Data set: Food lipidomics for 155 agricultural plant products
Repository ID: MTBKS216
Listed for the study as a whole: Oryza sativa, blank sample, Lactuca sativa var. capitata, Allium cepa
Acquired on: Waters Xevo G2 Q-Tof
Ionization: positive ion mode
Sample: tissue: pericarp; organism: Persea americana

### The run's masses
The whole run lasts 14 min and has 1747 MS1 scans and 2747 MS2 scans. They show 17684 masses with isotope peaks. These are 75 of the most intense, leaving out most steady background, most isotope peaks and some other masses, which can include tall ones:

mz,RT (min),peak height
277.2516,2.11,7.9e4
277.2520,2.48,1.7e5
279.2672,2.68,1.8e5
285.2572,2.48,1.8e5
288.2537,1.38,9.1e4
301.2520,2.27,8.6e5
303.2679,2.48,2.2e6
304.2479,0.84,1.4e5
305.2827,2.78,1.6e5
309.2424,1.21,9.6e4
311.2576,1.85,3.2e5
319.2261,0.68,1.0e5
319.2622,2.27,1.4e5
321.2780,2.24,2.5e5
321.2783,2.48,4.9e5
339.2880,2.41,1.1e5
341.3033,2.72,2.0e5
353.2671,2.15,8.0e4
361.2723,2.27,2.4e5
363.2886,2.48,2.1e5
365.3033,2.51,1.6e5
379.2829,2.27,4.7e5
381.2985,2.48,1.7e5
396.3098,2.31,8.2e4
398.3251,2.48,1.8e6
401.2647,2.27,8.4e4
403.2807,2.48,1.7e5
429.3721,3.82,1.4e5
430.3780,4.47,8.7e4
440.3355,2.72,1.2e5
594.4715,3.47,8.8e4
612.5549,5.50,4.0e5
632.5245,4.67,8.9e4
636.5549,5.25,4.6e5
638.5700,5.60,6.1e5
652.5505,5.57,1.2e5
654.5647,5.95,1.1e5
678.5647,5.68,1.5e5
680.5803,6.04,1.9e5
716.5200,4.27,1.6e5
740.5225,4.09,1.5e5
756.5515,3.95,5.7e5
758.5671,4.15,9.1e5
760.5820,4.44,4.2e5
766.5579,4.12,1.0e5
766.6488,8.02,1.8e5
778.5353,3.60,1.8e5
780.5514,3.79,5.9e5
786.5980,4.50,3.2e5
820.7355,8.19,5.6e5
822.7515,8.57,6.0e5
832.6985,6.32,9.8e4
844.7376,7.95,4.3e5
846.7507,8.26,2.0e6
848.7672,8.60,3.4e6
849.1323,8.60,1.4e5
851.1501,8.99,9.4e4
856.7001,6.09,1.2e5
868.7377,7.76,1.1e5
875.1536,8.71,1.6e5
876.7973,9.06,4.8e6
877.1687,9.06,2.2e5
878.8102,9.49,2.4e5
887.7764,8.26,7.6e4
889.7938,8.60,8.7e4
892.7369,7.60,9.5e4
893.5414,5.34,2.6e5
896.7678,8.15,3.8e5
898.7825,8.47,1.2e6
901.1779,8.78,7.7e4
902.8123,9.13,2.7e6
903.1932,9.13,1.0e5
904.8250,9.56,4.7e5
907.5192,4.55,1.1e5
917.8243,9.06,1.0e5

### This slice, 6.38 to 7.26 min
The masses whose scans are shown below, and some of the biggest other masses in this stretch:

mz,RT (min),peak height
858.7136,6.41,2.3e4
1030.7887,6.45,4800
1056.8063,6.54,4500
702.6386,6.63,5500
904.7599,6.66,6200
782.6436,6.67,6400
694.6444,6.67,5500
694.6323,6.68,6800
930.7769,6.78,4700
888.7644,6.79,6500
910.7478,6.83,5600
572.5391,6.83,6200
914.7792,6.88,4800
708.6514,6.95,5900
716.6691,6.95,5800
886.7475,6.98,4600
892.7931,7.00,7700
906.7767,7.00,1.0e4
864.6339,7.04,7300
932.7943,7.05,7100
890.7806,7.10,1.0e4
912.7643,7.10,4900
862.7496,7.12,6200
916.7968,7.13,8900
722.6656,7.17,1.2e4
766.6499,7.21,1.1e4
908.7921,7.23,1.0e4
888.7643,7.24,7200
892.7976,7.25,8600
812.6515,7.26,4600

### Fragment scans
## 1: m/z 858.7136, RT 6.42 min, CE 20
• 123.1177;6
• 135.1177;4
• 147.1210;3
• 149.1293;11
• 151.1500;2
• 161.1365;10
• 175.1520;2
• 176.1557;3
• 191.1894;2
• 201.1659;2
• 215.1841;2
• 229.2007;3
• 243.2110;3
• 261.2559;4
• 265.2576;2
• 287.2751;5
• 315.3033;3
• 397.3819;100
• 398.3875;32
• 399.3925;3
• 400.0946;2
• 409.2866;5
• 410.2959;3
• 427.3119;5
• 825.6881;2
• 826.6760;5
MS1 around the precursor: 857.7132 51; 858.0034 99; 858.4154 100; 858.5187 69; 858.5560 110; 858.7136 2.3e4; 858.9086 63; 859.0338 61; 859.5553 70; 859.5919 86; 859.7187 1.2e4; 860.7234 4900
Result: [M+NH4]+ of C53H92O7; a weak lead is Sitoindoside II, CCCCCCCCC=CCCCCCCCC(=O)OCC1OC(OC2CCC3(C)C(=CCC4C3CCC3(C)C(C(C)CCC(CC)C(C)C)CCC43)C2)C(O)C(O)C1O or something close to it. (p = 0.53).
Peaks:
  409.2866 C31H37+
  397.3819 C29H49+
  287.2751 C21H35+
  123.1177 C9H15+

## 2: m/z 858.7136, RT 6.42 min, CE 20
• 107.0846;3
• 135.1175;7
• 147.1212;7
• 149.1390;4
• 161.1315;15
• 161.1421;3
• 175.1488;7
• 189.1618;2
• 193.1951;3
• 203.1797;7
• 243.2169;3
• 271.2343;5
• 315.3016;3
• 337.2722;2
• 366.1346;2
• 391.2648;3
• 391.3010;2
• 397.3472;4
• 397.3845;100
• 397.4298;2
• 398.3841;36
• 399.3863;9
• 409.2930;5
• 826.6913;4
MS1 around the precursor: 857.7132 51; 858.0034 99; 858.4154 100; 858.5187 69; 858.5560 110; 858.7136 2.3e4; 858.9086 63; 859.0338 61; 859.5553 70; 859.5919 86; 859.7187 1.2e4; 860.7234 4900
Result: Likely Sitoindoside II, CCCCCCCCC=CCCCCCCCC(=O)OCC1OC(OC2CCC3(C)C(=CCC4C3CCC3(C)C(C(C)CCC(CC)C(C)C)CCC43)C2)C(O)C(O)C1O or a close isomer (C53H92O7, [M+NH4]+). (p = 0.74).
Candidates for C53H92O7 [M+NH4]+, with the chance of each:
  Sitoindoside II, CCCCCCCCC=CCCCCCCCC(=O)OCC1OC(OC2CCC3(C)C(=CCC4C3CCC3(C)C(C(C)CCC(CC)C(C)C)CCC43)C2)C(O)C(O)C1O, p=0.34
  CCCCCCCCCC=CCCCCCCCC(=O)OCC1OC(OC2CCC3(C)C(=CCC4C3CCC3(C)C(C(C)CCC(C)C(C)C)CCC43)C2)C(O)C(O)C1O, p=0.08
  C=C(C)C(CC)CCC(C)C1CCC2C3CC=C4CC(OC5OC(COC(=O)CCCCCCCCCCCCCCCCC)C(O)C(O)C5O)CCC4(C)C3CCC12C, p=0.05
  CCCCCCCCCCCCCCCCCCC(=O)OCC1OC(OC2CCC3(C)C(=CCC4C3CCC3(C)C(C(C)C=CC(C)C(C)C)CCC43)C2)C(O)C(O)C1O, p=0.03
  other, p=0.50
Peaks:
  409.2930 C24H41O5+
  397.3845 C29H49+
  397.3472 C28H45O+
  203.1797 C15H23+
  175.1488 C13H19+
  161.1315 C12H17+
  135.1175 C10H15+

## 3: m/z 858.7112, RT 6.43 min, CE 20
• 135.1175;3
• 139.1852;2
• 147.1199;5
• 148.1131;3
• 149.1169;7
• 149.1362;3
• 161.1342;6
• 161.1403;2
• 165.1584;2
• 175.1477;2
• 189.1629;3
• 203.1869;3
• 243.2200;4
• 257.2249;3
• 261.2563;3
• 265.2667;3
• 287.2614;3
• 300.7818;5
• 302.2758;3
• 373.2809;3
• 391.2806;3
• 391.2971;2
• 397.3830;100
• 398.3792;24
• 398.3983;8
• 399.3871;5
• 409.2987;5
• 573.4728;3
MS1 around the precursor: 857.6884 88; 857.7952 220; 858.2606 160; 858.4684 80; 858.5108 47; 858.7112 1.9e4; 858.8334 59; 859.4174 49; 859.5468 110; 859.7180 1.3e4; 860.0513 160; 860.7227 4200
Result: Tentative composition C53H96NO7+. A better scan would help confirm this. (p = 0.88).
Peaks:
  398.3983 C25H52NO2+
  398.3792 C28H48N+
  397.3830 C29H49+
  149.1169 C7H17O3+

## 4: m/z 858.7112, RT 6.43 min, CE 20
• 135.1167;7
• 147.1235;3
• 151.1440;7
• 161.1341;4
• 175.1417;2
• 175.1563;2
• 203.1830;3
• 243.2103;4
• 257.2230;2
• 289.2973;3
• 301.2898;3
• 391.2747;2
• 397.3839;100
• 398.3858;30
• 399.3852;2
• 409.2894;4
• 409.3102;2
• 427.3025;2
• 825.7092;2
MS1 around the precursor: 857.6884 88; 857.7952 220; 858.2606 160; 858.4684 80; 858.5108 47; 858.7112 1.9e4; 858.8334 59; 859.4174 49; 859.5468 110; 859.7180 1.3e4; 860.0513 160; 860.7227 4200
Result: [M+NH4]+ of C53H92O7; a weak lead is Sitoindoside II, CCCCCCCCC=CCCCCCCCC(=O)OCC1OC(OC2CCC3(C)C(=CCC4C3CCC3(C)C(C(C)CCC(CC)C(C)C)CCC43)C2)C(O)C(O)C1O or something close to it. (p = 0.54). Likely class: Steroids and steroid derivatives.
Peaks:
  409.2894 C31H37+
  397.3839 C29H49+
  243.2103 C18H27+
  135.1167 C10H15+

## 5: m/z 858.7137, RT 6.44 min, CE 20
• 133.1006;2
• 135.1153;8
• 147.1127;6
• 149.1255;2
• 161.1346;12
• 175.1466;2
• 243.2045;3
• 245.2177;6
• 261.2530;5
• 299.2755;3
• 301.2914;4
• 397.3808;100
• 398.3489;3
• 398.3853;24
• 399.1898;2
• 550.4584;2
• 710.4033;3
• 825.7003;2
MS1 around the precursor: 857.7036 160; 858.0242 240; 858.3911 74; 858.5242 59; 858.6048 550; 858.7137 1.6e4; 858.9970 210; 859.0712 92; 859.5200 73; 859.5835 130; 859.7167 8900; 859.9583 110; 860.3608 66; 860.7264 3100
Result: [M+NH4]+ of C53H92O7; a weak lead is Sitoindoside II, CCCCCCCCC=CCCCCCCCC(=O)OCC1OC(OC2CCC3(C)C(=CCC4C3CCC3(C)C(C(C)CCC(CC)C(C)C)CCC43)C2)C(O)C(O)C1O or something close to it. A better scan would help confirm this. (p = 0.69).
Candidates for C53H92O7 [M+NH4]+, with the chance of each:
  Sitoindoside II, CCCCCCCCC=CCCCCCCCC(=O)OCC1OC(OC2CCC3(C)C(=CCC4C3CCC3(C)C(C(C)CCC(CC)C(C)C)CCC43)C2)C(O)C(O)C1O, p=0.28
  CCCCCCCCCC=CCCCCCCCC(=O)OCC1OC(OC2CCC3(C)C(=CCC4C3CCC3(C)C(C(C)CCC(C)C(C)C)CCC43)C2)C(O)C(O)C1O, p=0.04
  other, p=0.68
Peaks:
  397.3808 C29H49+

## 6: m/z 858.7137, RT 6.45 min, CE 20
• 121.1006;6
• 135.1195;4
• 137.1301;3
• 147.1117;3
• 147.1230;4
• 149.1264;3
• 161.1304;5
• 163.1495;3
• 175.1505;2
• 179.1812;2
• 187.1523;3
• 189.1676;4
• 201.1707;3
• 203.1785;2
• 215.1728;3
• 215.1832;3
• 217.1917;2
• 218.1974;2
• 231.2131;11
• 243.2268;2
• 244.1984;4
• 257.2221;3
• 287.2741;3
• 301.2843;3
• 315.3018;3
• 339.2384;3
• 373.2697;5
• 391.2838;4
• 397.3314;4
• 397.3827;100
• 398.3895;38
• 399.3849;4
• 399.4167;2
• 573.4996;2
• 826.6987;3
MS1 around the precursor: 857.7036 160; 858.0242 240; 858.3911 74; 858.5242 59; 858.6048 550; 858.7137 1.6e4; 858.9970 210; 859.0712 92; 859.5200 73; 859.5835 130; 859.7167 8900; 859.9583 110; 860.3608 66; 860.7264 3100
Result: Likely Sitoindoside II, CCCCCCCCC=CCCCCCCCC(=O)OCC1OC(OC2CCC3(C)C(=CCC4C3CCC3(C)C(C(C)CCC(CC)C(C)C)CCC43)C2)C(O)C(O)C1O or a close isomer (C53H92O7, [M+NH4]+). (p = 0.74).
Candidates for C53H92O7 [M+NH4]+, with the chance of each:
  Sitoindoside II, CCCCCCCCC=CCCCCCCCC(=O)OCC1OC(OC2CCC3(C)C(=CCC4C3CCC3(C)C(C(C)CCC(CC)C(C)C)CCC43)C2)C(O)C(O)C1O, p=0.45
  CCCCCCCCCC=CCCCCCCCC(=O)OCC1OC(OC2CCC3(C)C(=CCC4C3CCC3(C)C(C(C)CCC(C)C(C)C)CCC43)C2)C(O)C(O)C1O, p=0.04
  CCCCCCCCCCCCCCCCCCC(=O)OCC1OC(OC2CCC3(C)C(=CCC4C3CCC3(C)C(C(C)C=CC(C)C(C)C)CCC43)C2)C(O)C(O)C1O, p=0.04
  other, p=0.47
Peaks:
  398.3895 C29H50+•
  397.3827 C29H49+
  397.3314 C24H45O4+
  391.2838 C24H39O4+
  121.1006 C9H13+

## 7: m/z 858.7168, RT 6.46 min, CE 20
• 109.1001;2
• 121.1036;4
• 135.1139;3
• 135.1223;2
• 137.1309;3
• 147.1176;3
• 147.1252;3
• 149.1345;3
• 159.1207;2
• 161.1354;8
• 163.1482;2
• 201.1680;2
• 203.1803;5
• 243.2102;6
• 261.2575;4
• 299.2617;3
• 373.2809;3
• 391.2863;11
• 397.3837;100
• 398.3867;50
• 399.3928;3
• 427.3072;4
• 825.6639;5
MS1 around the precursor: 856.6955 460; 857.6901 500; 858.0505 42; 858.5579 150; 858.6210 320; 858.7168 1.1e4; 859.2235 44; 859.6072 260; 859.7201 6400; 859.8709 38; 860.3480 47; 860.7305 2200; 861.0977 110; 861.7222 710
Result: Sitoindoside II, CCCCCCCCC=CCCCCCCCC(=O)OCC1OC(OC2CCC3(C)C(=CCC4C3CCC3(C)C(C(C)CCC(CC)C(C)C)CCC43)C2)C(O)C(O)C1O or a close isomer (C53H92O7, [M+NH4]+). (p = 0.95).
Candidates for C53H92O7 [M+NH4]+, with the chance of each:
  Sitoindoside II, CCCCCCCCC=CCCCCCCCC(=O)OCC1OC(OC2CCC3(C)C(=CCC4C3CCC3(C)C(C(C)CCC(CC)C(C)C)CCC43)C2)C(O)C(O)C1O, p=0.35
  other, p=0.65
Peaks:
  427.3072 C24H43O6+
  397.3837 C29H49+
  391.2863 C24H39O4+
  243.2102 C18H27+
  203.1803 C15H23+

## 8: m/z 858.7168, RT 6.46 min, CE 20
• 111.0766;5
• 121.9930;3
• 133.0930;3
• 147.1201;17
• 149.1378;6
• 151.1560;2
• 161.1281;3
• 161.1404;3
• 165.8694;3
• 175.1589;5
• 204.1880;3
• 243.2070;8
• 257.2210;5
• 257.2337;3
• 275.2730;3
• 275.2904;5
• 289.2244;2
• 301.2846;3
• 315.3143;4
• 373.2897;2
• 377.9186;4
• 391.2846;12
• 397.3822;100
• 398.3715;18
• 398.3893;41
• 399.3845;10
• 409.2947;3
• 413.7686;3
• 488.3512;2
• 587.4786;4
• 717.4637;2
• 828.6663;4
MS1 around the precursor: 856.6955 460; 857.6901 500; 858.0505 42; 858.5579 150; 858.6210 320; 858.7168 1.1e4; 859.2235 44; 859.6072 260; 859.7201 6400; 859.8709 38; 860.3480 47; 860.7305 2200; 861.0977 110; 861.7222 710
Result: Likely Sitoindoside II, CCCCCCCCC=CCCCCCCCC(=O)OCC1OC(OC2CCC3(C)C(=CCC4C3CCC3(C)C(C(C)CCC(CC)C(C)C)CCC43)C2)C(O)C(O)C1O or a close isomer (C53H92O7, [M+NH4]+). (p = 0.74). Likely class: Steroids and steroid derivatives.
Candidates for C53H92O7 [M+NH4]+, with the chance of each:
  Sitoindoside II, CCCCCCCCC=CCCCCCCCC(=O)OCC1OC(OC2CCC3(C)C(=CCC4C3CCC3(C)C(C(C)CCC(CC)C(C)C)CCC43)C2)C(O)C(O)C1O, p=0.34
  CCCCCCCCCC=CCCCCCCCC(=O)OCC1OC(OC2CCC3(C)C(=CCC4C3CCC3(C)C(C(C)CCC(C)C(C)C)CCC43)C2)C(O)C(O)C1O, p=0.05
  other, p=0.61
Peaks:
  828.6663 C51H90NO7+
  398.3893 C29H50+•
  397.3822 C29H49+
  391.2846 C24H39O4+

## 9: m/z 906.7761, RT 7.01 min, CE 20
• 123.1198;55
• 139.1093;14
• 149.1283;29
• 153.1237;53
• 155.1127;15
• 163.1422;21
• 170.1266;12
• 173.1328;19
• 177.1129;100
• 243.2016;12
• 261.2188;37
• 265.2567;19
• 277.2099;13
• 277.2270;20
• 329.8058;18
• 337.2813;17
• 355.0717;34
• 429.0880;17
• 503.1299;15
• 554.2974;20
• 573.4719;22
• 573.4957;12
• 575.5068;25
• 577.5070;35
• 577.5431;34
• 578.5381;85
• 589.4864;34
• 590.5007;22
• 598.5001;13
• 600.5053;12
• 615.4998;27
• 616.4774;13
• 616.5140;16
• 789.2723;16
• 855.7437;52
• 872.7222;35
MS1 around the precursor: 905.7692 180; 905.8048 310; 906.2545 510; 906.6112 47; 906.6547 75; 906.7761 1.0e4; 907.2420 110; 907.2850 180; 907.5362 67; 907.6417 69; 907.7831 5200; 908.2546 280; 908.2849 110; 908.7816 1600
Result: Ion formula C55H104NO8+; adduct and structure open. A better scan would help confirm this.

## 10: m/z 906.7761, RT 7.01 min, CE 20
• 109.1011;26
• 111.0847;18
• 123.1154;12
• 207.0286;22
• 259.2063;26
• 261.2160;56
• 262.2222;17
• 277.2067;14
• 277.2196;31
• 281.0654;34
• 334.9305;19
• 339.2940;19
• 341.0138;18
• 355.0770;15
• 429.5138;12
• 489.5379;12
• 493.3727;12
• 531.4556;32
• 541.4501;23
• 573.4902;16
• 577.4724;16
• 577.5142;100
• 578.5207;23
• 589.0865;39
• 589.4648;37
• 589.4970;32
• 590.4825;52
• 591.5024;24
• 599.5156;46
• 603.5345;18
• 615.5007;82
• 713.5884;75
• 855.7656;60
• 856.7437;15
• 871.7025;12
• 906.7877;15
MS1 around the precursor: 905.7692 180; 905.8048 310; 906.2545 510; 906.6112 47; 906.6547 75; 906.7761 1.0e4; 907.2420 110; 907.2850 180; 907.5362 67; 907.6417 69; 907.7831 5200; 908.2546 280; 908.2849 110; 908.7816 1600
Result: Ion formula C55H104NO8+; adduct and structure open. A better scan would help confirm this.

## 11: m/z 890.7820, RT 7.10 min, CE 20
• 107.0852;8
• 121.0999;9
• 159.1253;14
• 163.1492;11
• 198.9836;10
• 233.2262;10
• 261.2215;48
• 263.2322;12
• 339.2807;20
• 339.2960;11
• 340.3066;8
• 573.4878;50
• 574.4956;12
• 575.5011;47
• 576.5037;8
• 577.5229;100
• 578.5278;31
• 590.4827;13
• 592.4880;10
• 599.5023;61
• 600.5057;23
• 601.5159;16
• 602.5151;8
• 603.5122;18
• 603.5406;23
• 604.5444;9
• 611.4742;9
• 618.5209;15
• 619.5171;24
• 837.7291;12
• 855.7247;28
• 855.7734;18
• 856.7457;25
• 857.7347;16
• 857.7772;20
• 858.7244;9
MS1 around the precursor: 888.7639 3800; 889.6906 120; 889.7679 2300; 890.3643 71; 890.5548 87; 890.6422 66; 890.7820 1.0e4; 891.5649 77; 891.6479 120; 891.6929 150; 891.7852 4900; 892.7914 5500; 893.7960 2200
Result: Tentative composition C55H104NO7+. A better scan would help confirm this.

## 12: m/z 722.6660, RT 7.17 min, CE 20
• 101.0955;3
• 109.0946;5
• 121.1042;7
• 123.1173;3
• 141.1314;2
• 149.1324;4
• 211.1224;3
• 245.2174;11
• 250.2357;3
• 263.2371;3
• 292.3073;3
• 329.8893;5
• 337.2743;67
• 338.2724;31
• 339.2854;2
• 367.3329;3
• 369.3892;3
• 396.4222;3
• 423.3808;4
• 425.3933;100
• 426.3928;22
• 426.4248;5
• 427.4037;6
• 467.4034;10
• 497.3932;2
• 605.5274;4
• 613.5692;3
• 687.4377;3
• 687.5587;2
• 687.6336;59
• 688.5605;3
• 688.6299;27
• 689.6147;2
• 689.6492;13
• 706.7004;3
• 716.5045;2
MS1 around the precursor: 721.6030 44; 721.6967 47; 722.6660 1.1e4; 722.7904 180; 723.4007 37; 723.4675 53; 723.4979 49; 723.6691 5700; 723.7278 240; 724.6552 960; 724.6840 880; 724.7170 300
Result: Ion formula C45H88NO5+; adduct and structure open. A better scan would help confirm this.

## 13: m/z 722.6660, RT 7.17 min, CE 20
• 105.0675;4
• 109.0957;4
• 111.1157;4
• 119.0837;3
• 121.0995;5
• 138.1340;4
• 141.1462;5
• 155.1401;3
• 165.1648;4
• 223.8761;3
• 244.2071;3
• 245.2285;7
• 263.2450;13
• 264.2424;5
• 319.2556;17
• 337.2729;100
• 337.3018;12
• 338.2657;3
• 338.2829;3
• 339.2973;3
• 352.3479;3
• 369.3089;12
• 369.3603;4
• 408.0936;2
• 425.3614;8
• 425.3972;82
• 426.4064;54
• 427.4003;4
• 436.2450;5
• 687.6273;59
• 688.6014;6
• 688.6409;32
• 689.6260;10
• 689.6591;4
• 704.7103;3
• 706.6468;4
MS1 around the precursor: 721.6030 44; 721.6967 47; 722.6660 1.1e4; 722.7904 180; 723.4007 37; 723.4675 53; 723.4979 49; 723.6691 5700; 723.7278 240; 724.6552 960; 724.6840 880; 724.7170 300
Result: DG 18:2_24:0, C45H84O5, [M+NH4]+; diacylglycerol by its class-specific fragments. Double-bond positions are not determined.
Peaks:
  688.6409 C45H84O4+•
  687.6273 C45H83O4+
  425.3972 C27H53O3+
  425.3614 C26H49O4+
  337.2729 C21H37O3+
  165.1648 C12H21+

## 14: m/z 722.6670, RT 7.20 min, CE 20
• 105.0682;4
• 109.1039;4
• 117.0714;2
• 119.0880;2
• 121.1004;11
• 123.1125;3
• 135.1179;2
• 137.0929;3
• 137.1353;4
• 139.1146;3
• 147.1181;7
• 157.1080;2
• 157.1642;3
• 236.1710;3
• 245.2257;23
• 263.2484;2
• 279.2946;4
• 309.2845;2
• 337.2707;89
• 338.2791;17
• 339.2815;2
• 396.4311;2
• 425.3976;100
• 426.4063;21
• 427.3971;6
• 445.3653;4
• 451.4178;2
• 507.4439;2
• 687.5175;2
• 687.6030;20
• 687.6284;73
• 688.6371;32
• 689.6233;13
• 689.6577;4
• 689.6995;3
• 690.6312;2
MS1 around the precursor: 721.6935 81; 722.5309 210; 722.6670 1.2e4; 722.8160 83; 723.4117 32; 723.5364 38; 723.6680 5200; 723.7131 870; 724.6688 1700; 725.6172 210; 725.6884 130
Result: diacylglycerol; DG 18:2_24:0; C45H84O5; [M+NH4]+.
Peaks:
  688.6371 C45H84O4+•
  687.6284 C45H83O4+
  425.3976 C27H53O3+
  245.2257 C18H29+
  121.1004 C9H13+

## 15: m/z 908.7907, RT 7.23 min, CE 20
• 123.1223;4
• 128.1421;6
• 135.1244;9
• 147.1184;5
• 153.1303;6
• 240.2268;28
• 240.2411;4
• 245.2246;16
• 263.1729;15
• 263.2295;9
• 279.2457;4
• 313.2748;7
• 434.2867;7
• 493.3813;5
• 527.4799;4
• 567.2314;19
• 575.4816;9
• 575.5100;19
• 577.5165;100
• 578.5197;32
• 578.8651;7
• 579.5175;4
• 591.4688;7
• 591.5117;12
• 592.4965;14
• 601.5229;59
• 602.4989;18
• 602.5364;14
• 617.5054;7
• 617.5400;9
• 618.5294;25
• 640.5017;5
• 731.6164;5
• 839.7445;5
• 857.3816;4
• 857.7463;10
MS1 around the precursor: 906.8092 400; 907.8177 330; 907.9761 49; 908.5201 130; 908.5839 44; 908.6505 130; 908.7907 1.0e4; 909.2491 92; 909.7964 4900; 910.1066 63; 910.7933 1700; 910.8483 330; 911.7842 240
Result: Tentative composition C55H106NO8+. (p = 0.53).
Peaks:
  857.7463 C54H99NO6+•
  618.5294 C35H72NO7+
  602.5364 C35H72NO6+
  602.4989 C34H68NO7+
  592.4965 C36H66NO5+
  577.5165 C37H69O4+
  493.3813 C37H49+
  313.2748 C19H37O3+

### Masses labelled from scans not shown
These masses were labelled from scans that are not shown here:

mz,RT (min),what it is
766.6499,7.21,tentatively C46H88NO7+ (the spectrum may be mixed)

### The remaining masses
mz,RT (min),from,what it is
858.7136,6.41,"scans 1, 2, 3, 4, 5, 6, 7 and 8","likely Sitoindoside II or an isomer, C53H92O7 [M+NH4]+"
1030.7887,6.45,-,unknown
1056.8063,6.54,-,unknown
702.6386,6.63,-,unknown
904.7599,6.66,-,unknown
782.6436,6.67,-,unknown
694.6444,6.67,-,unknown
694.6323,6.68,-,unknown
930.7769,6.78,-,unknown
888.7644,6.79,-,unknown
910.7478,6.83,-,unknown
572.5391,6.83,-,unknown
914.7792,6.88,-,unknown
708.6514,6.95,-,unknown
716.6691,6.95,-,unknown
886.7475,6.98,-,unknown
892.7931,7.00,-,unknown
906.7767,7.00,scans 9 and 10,probably C55H104NO8+
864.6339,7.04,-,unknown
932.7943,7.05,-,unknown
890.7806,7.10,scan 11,tentatively C55H104NO7+
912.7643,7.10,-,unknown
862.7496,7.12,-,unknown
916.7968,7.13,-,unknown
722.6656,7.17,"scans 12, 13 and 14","DG 18:2_24:0, C45H84O5 [M+NH4]+"
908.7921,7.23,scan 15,tentatively C55H106NO8+
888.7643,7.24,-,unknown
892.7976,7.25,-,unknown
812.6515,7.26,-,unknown